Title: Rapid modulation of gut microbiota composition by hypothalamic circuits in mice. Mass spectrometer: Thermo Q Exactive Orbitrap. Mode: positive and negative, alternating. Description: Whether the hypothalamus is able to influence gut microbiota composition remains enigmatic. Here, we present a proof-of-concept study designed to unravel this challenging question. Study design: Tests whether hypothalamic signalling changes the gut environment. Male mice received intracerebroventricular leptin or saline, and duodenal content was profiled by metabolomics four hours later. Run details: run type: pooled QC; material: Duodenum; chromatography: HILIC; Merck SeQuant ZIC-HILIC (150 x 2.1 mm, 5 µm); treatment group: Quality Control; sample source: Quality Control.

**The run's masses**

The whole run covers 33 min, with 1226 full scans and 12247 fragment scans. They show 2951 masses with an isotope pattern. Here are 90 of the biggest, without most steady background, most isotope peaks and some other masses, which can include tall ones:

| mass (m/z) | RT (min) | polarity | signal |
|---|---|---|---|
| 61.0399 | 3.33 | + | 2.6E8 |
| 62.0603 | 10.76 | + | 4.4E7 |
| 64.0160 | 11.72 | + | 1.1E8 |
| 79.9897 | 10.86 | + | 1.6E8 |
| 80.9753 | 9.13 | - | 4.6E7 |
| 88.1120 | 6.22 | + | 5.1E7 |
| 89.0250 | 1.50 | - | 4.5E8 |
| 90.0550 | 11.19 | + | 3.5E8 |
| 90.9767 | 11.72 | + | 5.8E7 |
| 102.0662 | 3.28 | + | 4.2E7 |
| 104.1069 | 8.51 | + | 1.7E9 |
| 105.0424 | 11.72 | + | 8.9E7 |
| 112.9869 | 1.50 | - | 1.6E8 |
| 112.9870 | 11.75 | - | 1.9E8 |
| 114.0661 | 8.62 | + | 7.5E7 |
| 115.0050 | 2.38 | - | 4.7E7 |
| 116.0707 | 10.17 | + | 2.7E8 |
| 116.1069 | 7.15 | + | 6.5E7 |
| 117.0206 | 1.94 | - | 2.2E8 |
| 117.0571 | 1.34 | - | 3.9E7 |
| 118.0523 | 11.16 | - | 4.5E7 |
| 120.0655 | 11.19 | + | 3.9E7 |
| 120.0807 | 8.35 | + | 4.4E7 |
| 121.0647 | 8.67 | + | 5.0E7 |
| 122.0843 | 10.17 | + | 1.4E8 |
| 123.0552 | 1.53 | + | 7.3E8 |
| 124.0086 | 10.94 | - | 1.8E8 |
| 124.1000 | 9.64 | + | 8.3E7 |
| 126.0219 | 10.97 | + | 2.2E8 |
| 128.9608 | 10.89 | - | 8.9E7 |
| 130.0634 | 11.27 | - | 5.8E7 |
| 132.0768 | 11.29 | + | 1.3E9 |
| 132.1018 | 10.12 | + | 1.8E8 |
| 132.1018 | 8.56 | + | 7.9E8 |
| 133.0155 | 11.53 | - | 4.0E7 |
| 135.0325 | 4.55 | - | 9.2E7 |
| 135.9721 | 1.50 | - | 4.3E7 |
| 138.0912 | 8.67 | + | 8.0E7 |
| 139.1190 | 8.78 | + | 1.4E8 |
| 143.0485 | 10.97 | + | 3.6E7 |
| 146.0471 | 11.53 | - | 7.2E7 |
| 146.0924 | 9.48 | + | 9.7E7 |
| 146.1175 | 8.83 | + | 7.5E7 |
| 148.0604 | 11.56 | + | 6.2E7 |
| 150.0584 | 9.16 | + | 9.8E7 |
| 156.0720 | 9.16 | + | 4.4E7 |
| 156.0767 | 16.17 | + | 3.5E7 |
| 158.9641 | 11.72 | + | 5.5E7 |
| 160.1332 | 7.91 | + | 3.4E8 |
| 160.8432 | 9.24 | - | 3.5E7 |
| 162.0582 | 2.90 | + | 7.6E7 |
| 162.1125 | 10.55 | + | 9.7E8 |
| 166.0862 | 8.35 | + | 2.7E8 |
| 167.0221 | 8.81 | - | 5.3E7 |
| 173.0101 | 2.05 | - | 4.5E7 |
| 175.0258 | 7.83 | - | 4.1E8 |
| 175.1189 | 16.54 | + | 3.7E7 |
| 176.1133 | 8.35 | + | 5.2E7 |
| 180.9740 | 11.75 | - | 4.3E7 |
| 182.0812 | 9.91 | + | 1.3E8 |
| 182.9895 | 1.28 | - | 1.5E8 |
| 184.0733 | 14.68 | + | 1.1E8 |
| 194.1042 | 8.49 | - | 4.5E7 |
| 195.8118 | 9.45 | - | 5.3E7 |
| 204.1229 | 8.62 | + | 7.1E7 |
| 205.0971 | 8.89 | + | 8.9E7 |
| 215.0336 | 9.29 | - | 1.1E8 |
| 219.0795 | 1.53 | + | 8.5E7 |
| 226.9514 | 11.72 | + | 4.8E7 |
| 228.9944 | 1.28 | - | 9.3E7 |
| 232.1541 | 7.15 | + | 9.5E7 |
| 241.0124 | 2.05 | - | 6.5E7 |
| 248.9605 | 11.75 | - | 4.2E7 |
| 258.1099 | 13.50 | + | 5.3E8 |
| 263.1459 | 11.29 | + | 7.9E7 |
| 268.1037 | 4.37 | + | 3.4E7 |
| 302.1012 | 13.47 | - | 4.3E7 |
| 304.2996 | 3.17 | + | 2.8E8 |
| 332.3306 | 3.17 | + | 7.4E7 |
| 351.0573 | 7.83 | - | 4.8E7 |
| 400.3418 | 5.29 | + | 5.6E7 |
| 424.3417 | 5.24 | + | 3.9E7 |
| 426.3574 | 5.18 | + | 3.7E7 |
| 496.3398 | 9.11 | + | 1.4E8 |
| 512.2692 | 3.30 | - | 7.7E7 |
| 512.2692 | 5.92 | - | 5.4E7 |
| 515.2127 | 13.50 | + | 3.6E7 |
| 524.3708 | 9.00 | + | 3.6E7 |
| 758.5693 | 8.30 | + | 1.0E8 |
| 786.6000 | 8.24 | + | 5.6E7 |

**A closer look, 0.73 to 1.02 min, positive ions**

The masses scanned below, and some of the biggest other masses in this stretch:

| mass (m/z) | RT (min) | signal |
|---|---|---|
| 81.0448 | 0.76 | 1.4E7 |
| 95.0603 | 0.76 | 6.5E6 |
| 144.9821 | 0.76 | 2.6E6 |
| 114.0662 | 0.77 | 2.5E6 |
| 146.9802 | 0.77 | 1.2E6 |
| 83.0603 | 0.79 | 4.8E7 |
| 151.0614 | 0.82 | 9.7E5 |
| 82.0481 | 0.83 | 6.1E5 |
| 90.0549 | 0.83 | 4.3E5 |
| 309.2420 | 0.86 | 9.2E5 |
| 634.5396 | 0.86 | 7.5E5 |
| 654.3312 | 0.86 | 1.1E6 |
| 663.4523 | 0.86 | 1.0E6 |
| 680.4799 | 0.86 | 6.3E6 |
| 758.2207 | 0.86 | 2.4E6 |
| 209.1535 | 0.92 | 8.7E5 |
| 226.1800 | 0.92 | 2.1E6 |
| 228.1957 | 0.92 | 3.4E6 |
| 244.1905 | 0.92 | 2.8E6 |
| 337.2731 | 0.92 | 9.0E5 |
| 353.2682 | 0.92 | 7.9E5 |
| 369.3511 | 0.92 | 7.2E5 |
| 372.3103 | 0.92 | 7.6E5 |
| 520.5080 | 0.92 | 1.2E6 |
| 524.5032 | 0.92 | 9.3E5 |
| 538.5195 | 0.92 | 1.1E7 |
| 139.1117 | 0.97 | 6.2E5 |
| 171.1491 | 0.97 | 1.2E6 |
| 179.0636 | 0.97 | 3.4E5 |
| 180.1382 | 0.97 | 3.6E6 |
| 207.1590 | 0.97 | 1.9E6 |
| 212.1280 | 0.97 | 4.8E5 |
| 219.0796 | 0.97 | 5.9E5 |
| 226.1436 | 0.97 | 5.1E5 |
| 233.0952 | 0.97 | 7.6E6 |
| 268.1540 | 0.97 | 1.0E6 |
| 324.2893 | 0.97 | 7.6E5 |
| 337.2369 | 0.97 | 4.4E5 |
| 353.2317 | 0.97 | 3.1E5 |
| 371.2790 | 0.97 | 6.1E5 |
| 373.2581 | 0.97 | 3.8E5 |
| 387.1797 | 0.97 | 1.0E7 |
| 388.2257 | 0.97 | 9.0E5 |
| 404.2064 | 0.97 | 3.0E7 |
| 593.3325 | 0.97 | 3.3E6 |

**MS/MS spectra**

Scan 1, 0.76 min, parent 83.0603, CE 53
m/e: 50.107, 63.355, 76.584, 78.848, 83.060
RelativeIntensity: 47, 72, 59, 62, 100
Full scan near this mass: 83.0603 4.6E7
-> The ion is C4H7N2+. A better scan would help confirm this. Much of the strong signal is not assigned to this ion.

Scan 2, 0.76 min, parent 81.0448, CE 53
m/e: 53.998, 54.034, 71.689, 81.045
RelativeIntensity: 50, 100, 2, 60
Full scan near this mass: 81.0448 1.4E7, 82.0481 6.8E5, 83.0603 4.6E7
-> Likely formula C4H4N2 ([M+H]+, ion C4H5N2+).
Ranked candidates for C4H4N2 [M+H]+: 0.29 Pyrimidine, c1cncnc1; 0.07 Pyridazine, c1ccnnc1; 0.07 Pyrazine, c1cnccn1; 0.57 not listed
Fragment ions: 54.034 C3H4N+; 81.045 C4H5N2+ (precursor)

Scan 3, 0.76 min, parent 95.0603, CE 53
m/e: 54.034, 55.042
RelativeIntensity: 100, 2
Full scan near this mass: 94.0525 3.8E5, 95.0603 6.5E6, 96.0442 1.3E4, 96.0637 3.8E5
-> The ion is C5H7N2+.
Fragment ions: 54.034 C3H4N+

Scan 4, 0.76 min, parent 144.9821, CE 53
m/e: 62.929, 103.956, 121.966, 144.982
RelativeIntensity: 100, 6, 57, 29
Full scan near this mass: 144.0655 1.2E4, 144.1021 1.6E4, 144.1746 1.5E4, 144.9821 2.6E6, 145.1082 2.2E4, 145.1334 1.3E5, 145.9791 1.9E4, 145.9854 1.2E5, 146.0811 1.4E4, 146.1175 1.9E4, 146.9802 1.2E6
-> Reads as inorganic or metal-containing ion.

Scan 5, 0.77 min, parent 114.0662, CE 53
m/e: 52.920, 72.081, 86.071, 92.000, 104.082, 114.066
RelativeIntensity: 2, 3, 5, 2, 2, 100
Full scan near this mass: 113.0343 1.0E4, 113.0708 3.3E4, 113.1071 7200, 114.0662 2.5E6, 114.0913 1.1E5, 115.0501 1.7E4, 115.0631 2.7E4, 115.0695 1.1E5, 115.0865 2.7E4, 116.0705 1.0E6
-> Likely formula C4H7N3O ([M+H]+, ion C4H8N3O+).

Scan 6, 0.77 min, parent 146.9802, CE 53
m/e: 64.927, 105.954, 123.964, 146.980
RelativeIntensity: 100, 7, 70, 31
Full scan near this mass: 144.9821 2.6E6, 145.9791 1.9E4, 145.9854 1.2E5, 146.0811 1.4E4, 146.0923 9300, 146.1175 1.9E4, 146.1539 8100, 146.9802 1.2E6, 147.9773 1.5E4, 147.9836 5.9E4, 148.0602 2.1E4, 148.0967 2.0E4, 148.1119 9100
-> Reads as inorganic or metal-containing ion.

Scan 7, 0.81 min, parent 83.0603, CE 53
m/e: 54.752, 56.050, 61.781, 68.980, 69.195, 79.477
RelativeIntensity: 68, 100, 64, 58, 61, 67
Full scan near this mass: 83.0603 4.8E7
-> The ion is C4H7N2+. A better scan would help confirm this. Much of the strong signal is not assigned to this ion.

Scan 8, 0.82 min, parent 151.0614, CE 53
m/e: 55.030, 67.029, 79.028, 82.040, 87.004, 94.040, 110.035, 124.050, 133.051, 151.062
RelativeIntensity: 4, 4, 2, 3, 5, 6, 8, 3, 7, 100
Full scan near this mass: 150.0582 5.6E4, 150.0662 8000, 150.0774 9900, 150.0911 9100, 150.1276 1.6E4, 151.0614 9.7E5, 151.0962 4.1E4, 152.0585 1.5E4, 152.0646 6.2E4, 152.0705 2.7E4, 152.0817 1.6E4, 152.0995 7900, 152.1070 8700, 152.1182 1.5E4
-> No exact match. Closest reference: Hypoxanthine, O=c1[nH]cnc2[nH]cnc12 ([M+H]+ 137.0458), shifted by +14.0157 (+CH2). Likely C6H6N4O, observed as [M+H]+. The formula is firmer than the structure.
Fragment ions: 55.030 C2H3N2+; 67.029 C3H3N2+; 79.028 C4H3N2+; 82.040 C3H4N3+; 94.040 C4H4N3+; 110.035 C4H4N3O+; 124.050 C5H6N3O+; 133.051 C6H5N4+; 151.062 C6H7N4O+ (precursor)

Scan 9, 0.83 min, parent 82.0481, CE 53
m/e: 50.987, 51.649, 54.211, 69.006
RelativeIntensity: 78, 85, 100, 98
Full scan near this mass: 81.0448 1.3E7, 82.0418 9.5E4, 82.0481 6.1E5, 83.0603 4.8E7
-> The ion is C4H5N2+. What was isolated is the M+1 isotope of that ion.

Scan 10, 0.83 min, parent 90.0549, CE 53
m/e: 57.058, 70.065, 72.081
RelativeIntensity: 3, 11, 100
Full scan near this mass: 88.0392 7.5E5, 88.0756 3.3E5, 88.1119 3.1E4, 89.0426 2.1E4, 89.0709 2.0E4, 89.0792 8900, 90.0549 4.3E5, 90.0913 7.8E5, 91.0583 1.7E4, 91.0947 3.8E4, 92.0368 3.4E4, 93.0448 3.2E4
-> The ion is C3H8NO2+. Much of the strong signal is not assigned to this ion. The spectrum may be mixed.

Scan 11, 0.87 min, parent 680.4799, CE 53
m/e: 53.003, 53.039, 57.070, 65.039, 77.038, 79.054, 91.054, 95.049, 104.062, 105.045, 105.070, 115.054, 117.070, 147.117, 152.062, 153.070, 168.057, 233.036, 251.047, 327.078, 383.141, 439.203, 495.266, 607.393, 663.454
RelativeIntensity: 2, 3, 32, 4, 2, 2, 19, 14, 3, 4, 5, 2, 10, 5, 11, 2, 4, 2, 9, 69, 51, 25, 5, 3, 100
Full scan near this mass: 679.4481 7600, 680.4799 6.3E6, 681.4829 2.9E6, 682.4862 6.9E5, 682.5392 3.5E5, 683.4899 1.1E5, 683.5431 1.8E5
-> Likely Tris(2,4-di-tert-butylphenyl)phosphate, CC(C)(C)c1ccc(OP(=O)(Oc2ccc(C(C)(C)C)cc2C(C)(C)C)Oc2ccc(C(C)(C)C)cc2C(C)(C)C)c(C(C)(C)C)c1 or a close isomer (C42H63O4P, [M+NH4]+). Class: Organic phosphoric acids and derivatives.
Ranked candidates for C42H63O4P [M+NH4]+: 0.34 Tris(2,4-di-tert-butylphenyl)phosphate, CC(C)(C)c1ccc(OP(=O)(Oc2ccc(C(C)(C)C)cc2C(C)(C)C)Oc2ccc(C(C)(C)C)cc2C(C)(C)C)c(C(C)(C)C)c1; 0.06 tris(3,5-ditert-butylphenyl) phosphate, CC(C)(C)c1cc(OP(=O)(Oc2cc(C(C)(C)C)cc(C(C)(C)C)c2)Oc2cc(C(C)(C)C)cc(C(C)(C)C)c2)cc(C(C)(C)C)c1; 0.05 tris[4-(2,4,4-trimethylpentan-2-yl)phenyl] phosphate, CC(C)(C)CC(C)(C)c1ccc(OP(=O)(Oc2ccc(C(C)(C)CC(C)(C)C)cc2)Oc2ccc(C(C)(C)CC(C)(C)C)cc2)cc1; 0.03 tris(3,4-ditert-butylphenyl) phosphate, CC(C)(C)c1ccc(OP(=O)(Oc2ccc(C(C)(C)C)c(C(C)(C)C)c2)Oc2ccc(C(C)(C)C)c(C(C)(C)C)c2)cc1C(C)(C)C; 0.52 not listed
Fragment ions: 57.070 C4H9+; 91.054 C7H7+; 95.049 C6H7O+; 105.070 C8H9+; 117.070 C9H9+; 147.117 C11H15+; 251.047 C12H12O4P+; 327.078 C18H16O4P+; 383.141 C22H24O4P+; 439.203 C26H32O4P+; 495.266 C30H40O4P+; 663.454 C42H64O4P+

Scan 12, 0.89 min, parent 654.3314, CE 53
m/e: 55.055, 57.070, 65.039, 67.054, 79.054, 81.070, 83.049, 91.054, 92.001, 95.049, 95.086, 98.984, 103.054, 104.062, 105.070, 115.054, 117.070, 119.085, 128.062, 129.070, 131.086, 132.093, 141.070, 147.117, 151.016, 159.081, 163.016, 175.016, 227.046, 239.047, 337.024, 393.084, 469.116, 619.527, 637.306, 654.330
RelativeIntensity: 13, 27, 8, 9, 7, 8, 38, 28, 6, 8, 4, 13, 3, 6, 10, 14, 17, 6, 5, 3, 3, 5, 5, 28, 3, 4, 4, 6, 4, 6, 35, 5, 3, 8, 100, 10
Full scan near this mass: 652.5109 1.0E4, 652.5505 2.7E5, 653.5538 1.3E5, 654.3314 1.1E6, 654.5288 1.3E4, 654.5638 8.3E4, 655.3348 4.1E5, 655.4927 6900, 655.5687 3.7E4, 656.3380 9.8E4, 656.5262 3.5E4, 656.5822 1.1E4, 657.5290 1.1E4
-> Tentatively CC(C)(C)c1ccc(OP2(=O)OCC3(CO2)COP(=O)(Oc2ccc(C(C)(C)C)cc2C(C)(C)C)OC3)c(C(C)(C)C)c1 (C33H50O8P2, [M+NH4]+).
Ranked candidates for C33H50O8P2 [M+NH4]+: 0.61 CC(C)(C)c1ccc(OP2(=O)OCC3(CO2)COP(=O)(Oc2ccc(C(C)(C)C)cc2C(C)(C)C)OC3)c(C(C)(C)C)c1; 0.39 not listed
Fragment ions: 55.055 C4H7+; 57.070 C4H9+; 65.039 C5H5+; 67.054 C5H7+; 79.054 C6H7+; 81.070 C6H9+; 83.049 C5H7O+; 91.054 C7H7+; 95.049 C6H7O+; 98.984 H4O4P+; 105.070 C8H9+; 115.054 C9H7+; 117.070 C9H9+; 119.085 C9H11+; 141.070 C11H9+; 147.117 C11H15+; 175.016 C6H8O4P+; 227.046 C10H12O4P+; 239.047 C11H12O4P+; 337.024 C11H15O8P2+; 637.306 C33H51O8P2+; 654.330 C33H54NO8P2+ (precursor)

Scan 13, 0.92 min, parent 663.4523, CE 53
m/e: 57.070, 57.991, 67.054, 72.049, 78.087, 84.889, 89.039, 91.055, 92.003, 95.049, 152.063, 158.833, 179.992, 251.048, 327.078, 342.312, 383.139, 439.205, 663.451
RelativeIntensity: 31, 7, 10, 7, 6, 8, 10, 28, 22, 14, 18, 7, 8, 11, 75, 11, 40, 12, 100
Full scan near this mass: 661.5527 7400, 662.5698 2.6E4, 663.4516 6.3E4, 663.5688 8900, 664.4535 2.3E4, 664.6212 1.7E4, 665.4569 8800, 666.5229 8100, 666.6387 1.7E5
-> Appears at about the same time as scan 11, and together they fit one molecule, C42H63O4P, as [M+NH4]+ there and [M+H]+ here. The ion is then C42H64O4P+.
Ranked candidates for C42H63O4P [M+H]+: 0.24 Tris(2,4-di-tert-butylphenyl)phosphate, CC(C)(C)c1ccc(OP(=O)(Oc2ccc(C(C)(C)C)cc2C(C)(C)C)Oc2ccc(C(C)(C)C)cc2C(C)(C)C)c(C(C)(C)C)c1; 0.04 tris(3,4-ditert-butylphenyl) phosphate, CC(C)(C)c1ccc(OP(=O)(Oc2ccc(C(C)(C)C)c(C(C)(C)C)c2)Oc2ccc(C(C)(C)C)c(C(C)(C)C)c2)cc1C(C)(C)C; 0.04 tris[4-(2,4,4-trimethylpentan-2-yl)phenyl] phosphate, CC(C)(C)CC(C)(C)c1ccc(OP(=O)(Oc2ccc(C(C)(C)CC(C)(C)C)cc2)Oc2ccc(C(C)(C)CC(C)(C)C)cc2)cc1; 0.03 tris[2-(2,4,4-trimethylpentan-2-yl)phenyl] phosphate, CC(C)(C)CC(C)(C)c1ccccc1OP(=O)(Oc1ccccc1C(C)(C)CC(C)(C)C)Oc1ccccc1C(C)(C)CC(C)(C)C; 0.65 not listed
Fragment ions: 57.070 C4H9+; 67.054 C5H7+; 89.039 C7H5+; 91.055 C7H7+; 95.049 C6H7O+; 152.063 C12H8+•; 251.048 C12H12O4P+; 327.078 C18H16O4P+; 439.205 C26H32O4P+; 663.451 C42H64O4P+ (precursor)

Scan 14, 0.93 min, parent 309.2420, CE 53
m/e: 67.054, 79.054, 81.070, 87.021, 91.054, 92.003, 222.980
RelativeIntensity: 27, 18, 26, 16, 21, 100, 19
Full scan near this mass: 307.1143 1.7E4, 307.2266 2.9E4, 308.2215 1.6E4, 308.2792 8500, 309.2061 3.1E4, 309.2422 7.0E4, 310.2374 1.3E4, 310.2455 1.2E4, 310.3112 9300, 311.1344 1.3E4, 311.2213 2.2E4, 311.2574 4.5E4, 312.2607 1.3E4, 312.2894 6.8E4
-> The ion is C19H33O3+. A better scan would help confirm this. Much of the strong signal is not assigned to this ion.

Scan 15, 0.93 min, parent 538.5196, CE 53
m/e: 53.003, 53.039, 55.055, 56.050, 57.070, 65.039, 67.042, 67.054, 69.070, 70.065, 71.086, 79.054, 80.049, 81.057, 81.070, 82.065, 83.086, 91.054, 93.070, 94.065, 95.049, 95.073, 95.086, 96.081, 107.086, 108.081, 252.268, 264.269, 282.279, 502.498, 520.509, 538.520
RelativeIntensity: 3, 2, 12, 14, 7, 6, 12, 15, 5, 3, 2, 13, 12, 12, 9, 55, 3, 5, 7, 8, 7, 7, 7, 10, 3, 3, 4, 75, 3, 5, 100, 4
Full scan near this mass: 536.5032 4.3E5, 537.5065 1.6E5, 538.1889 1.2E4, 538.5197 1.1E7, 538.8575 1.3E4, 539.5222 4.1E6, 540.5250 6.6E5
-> ceramide; Cer 18:1;O2/16:0; C34H67NO3; [M+H]+. Double-bond positions are not determined.
Fragment ions: 55.055 C4H7+; 56.050 C3H6N+; 57.070 C4H9+; 65.039 C5H5+; 67.054 C5H7+; 69.070 C5H9+; 79.054 C6H7+; 80.049 C5H6N+; 81.070 C6H9+; 82.065 C5H8N+; 91.054 C7H7+; 93.070 C7H9+; 94.065 C6H8N+; 95.049 C6H7O+; 95.086 C7H11+; 96.081 C6H10N+; 252.268 C17H34N+; 264.269 C18H34N+; 502.498 C34H64NO+; 520.509 C34H66NO2+; 538.520 C34H68NO3+ (precursor)

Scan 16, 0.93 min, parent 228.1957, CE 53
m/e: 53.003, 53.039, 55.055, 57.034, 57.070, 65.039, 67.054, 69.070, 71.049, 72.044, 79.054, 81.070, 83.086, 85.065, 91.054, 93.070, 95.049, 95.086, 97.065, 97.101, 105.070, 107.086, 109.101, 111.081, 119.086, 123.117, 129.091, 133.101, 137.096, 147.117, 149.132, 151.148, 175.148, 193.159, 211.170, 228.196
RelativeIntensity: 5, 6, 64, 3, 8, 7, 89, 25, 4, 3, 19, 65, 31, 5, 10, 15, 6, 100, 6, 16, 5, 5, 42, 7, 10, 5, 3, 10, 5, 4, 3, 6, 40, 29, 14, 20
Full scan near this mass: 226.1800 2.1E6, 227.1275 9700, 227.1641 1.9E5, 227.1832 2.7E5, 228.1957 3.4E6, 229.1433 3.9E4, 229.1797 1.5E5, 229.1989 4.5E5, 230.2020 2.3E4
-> The ion is C13H26NO2+.
Fragment ions: 53.003 C3HO+; 53.039 C4H5+; 55.055 C4H7+; 57.070 C4H9+; 65.039 C5H5+; 67.054 C5H7+; 69.070 C5H9+; 71.049 C4H7O+; 79.054 C6H7+; 81.070 C6H9+; 83.086 C6H11+; 85.065 C5H9O+; 91.054 C7H7+; 93.070 C7H9+; 95.049 C6H7O+; 95.086 C7H11+; 97.065 C6H9O+; 97.101 C7H13+; 105.070 C8H9+; 107.086 C8H11+; 109.101 C8H13+; 111.081 C7H11O+; 119.086 C9H11+; 123.117 C9H15+; 133.101 C10H13+; 151.148 C11H19+; 175.148 C13H19+; 193.159 C13H21O+; 211.170 C13H23O2+; 228.196 C13H26NO2+ (precursor)

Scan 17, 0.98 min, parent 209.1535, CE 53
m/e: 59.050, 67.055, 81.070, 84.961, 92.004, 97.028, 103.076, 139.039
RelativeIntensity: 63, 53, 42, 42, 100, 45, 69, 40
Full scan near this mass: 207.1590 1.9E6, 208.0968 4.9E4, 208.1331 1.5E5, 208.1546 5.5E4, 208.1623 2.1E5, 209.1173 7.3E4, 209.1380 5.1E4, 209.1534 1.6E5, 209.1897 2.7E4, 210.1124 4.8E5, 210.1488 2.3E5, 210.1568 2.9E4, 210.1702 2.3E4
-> Ion formula probably C13H21O2+. The spectrum may be mixed.
Ranked candidates for C13H22O3 [M+H-H2O]+: 0.09 CC(O)C=CC1C2(C)COC1(C)CC(O)C2; 0.04 Corchoionol A, CC(O)C=CC12OC1(C)CC(O)CC2(C)C; 0.87 not listed
Fragment ions: 59.050 C3H7O+; 67.055 C5H7+; 81.070 C6H9+; 97.028 C5H5O2+; 103.076 C5H11O2+

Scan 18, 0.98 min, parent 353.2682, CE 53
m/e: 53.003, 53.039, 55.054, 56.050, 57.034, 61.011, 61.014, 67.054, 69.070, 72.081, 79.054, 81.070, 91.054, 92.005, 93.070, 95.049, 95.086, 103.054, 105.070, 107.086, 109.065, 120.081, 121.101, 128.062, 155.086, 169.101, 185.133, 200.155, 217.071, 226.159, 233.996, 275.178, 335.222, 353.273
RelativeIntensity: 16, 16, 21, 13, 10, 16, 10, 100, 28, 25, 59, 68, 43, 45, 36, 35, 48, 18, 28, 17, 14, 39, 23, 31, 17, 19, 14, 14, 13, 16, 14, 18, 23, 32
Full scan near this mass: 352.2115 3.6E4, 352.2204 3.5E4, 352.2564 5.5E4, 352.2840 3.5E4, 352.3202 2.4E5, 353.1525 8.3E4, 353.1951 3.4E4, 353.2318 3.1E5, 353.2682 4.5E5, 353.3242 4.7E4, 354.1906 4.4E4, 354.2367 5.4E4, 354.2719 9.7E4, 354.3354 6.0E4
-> Small ions: 121.101 C9H13+, 120.081 C8H10N+, 109.065 C7H9O+, 107.086 C8H11+, 105.070 C8H9+, 103.054 C8H7+, 95.086 C7H11+, 95.049 C6H7O+, 93.070 C7H9+, 91.054 C7H7+, 81.070 C6H9+, 79.054 C6H7+, 72.081 C4H10N+, 69.070 C5H9+, 67.054 C5H7+, 57.034 C3H5O+, 56.050 C3H6N+, 55.054 C4H7+, 53.039 C4H5+. Often a marker: 120.081 (phenylalanine immonium), 91.054 (benzyl or tropylium); isomers are possible. The spectrum may be mixed.

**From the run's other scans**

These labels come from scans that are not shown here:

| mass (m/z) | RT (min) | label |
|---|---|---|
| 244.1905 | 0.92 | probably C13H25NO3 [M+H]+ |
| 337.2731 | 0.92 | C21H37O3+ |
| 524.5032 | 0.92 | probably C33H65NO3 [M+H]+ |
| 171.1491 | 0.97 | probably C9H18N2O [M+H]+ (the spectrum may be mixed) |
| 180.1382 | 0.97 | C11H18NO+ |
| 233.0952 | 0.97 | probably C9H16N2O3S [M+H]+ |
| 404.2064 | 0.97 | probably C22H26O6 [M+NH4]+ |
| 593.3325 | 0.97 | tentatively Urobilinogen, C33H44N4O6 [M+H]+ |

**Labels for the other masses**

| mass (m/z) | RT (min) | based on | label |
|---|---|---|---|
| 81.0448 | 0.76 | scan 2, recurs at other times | probably C4H4N2 [M+H]+ (perhaps background, or a peak's tail) |
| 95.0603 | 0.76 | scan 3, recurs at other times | C5H7N2+ (perhaps background, or a peak's tail) |
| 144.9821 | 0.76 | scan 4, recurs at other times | probably an inorganic or metal-containing ion (perhaps background, or a peak's tail) |
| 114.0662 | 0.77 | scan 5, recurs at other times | probably C4H7N3O [M+H]+ (perhaps background, or a peak's tail) |
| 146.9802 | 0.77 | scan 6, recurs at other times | probably an inorganic or metal-containing ion (perhaps background, or a peak's tail) |
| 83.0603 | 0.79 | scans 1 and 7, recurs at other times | probably C4H7N2+ (the spectrum may be mixed) (perhaps background, or a peak's tail) |
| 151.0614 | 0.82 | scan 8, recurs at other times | probably C6H6N4O [M+H]+ (perhaps background, or a peak's tail) |
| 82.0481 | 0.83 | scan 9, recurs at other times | perhaps an isotope peak of C4H5N2+ (perhaps background, or a peak's tail) |
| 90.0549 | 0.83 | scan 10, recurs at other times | probably C3H8NO2+ (the spectrum may be mixed) (perhaps background, or a peak's tail) |
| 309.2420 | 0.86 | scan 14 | probably C19H33O3+ (the spectrum may be mixed) |
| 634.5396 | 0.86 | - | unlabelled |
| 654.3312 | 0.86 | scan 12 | tentatively CC(C)(C)c1ccc(OP2(=O)OCC3(CO2)COP(=O)(Oc2ccc(C(C)(C)C)cc2C(C)(C)C)OC3)c(C(C)(C)C)c1, C33H50O8P2 [M+NH4]+, usually a lab contaminant |
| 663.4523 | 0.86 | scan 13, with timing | probably [M+H]+ of the molecule that gives 680.4799 (likely Tris(2,4-di-tert-butylphenyl)phosphate or an isomer), usually a lab contaminant |
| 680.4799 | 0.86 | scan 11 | likely Tris(2,4-di-tert-butylphenyl)phosphate or an isomer, C42H63O4P [M+NH4]+, usually a lab contaminant |
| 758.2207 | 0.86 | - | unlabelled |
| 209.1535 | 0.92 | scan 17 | tentatively C13H21O2+ (the spectrum may be mixed) |
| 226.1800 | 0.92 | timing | probably [M+H-H2O]+ of the molecule that gives 244.1905 (C13H25NO3) |
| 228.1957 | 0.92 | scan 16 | C13H26NO2+ |
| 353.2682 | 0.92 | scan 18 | unlabelled |
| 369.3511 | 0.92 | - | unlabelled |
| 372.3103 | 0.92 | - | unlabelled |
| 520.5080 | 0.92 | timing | probably [M+H-H2O]+ of the molecule that gives 538.5195 (Cer 18:1;O2/16:0) |
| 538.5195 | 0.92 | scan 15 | Cer 18:1;O2/16:0, C34H67NO3 [M+H]+ |
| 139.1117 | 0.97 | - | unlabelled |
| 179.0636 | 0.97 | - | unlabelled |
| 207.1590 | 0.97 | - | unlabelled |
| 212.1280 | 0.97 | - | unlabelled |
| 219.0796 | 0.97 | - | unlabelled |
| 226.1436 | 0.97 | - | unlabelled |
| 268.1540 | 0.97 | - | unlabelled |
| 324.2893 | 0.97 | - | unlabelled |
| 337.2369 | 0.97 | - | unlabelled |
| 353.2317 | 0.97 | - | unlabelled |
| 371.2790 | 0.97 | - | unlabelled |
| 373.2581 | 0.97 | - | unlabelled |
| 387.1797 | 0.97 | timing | probably [M+H]+ of the molecule that gives 404.2064 (C22H26O6) |
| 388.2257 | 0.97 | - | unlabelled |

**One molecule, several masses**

- At 0.86 min, 2 masses probably come from one molecule, likely Tris(2,4-di-tert-butylphenyl)phosphate or an isomer (C42H63O4P), usually a lab contaminant: 680.4799 [M+NH4]+ and 663.4523 [M+H]+.
- At 0.92 min, 2 masses probably come from one molecule, Cer 18:1;O2/16:0 (C34H67NO3): 538.5195 [M+H]+ and 520.5080 [M+H-H2O]+.
- At 0.92 min, 2 masses probably come from one molecule, C13H25NO3: 244.1905 [M+H]+ and 226.1800 [M+H-H2O]+.
- At 0.97 min, 2 masses probably come from one molecule, C22H26O6: 404.2064 [M+NH4]+ and 387.1797 [M+H]+.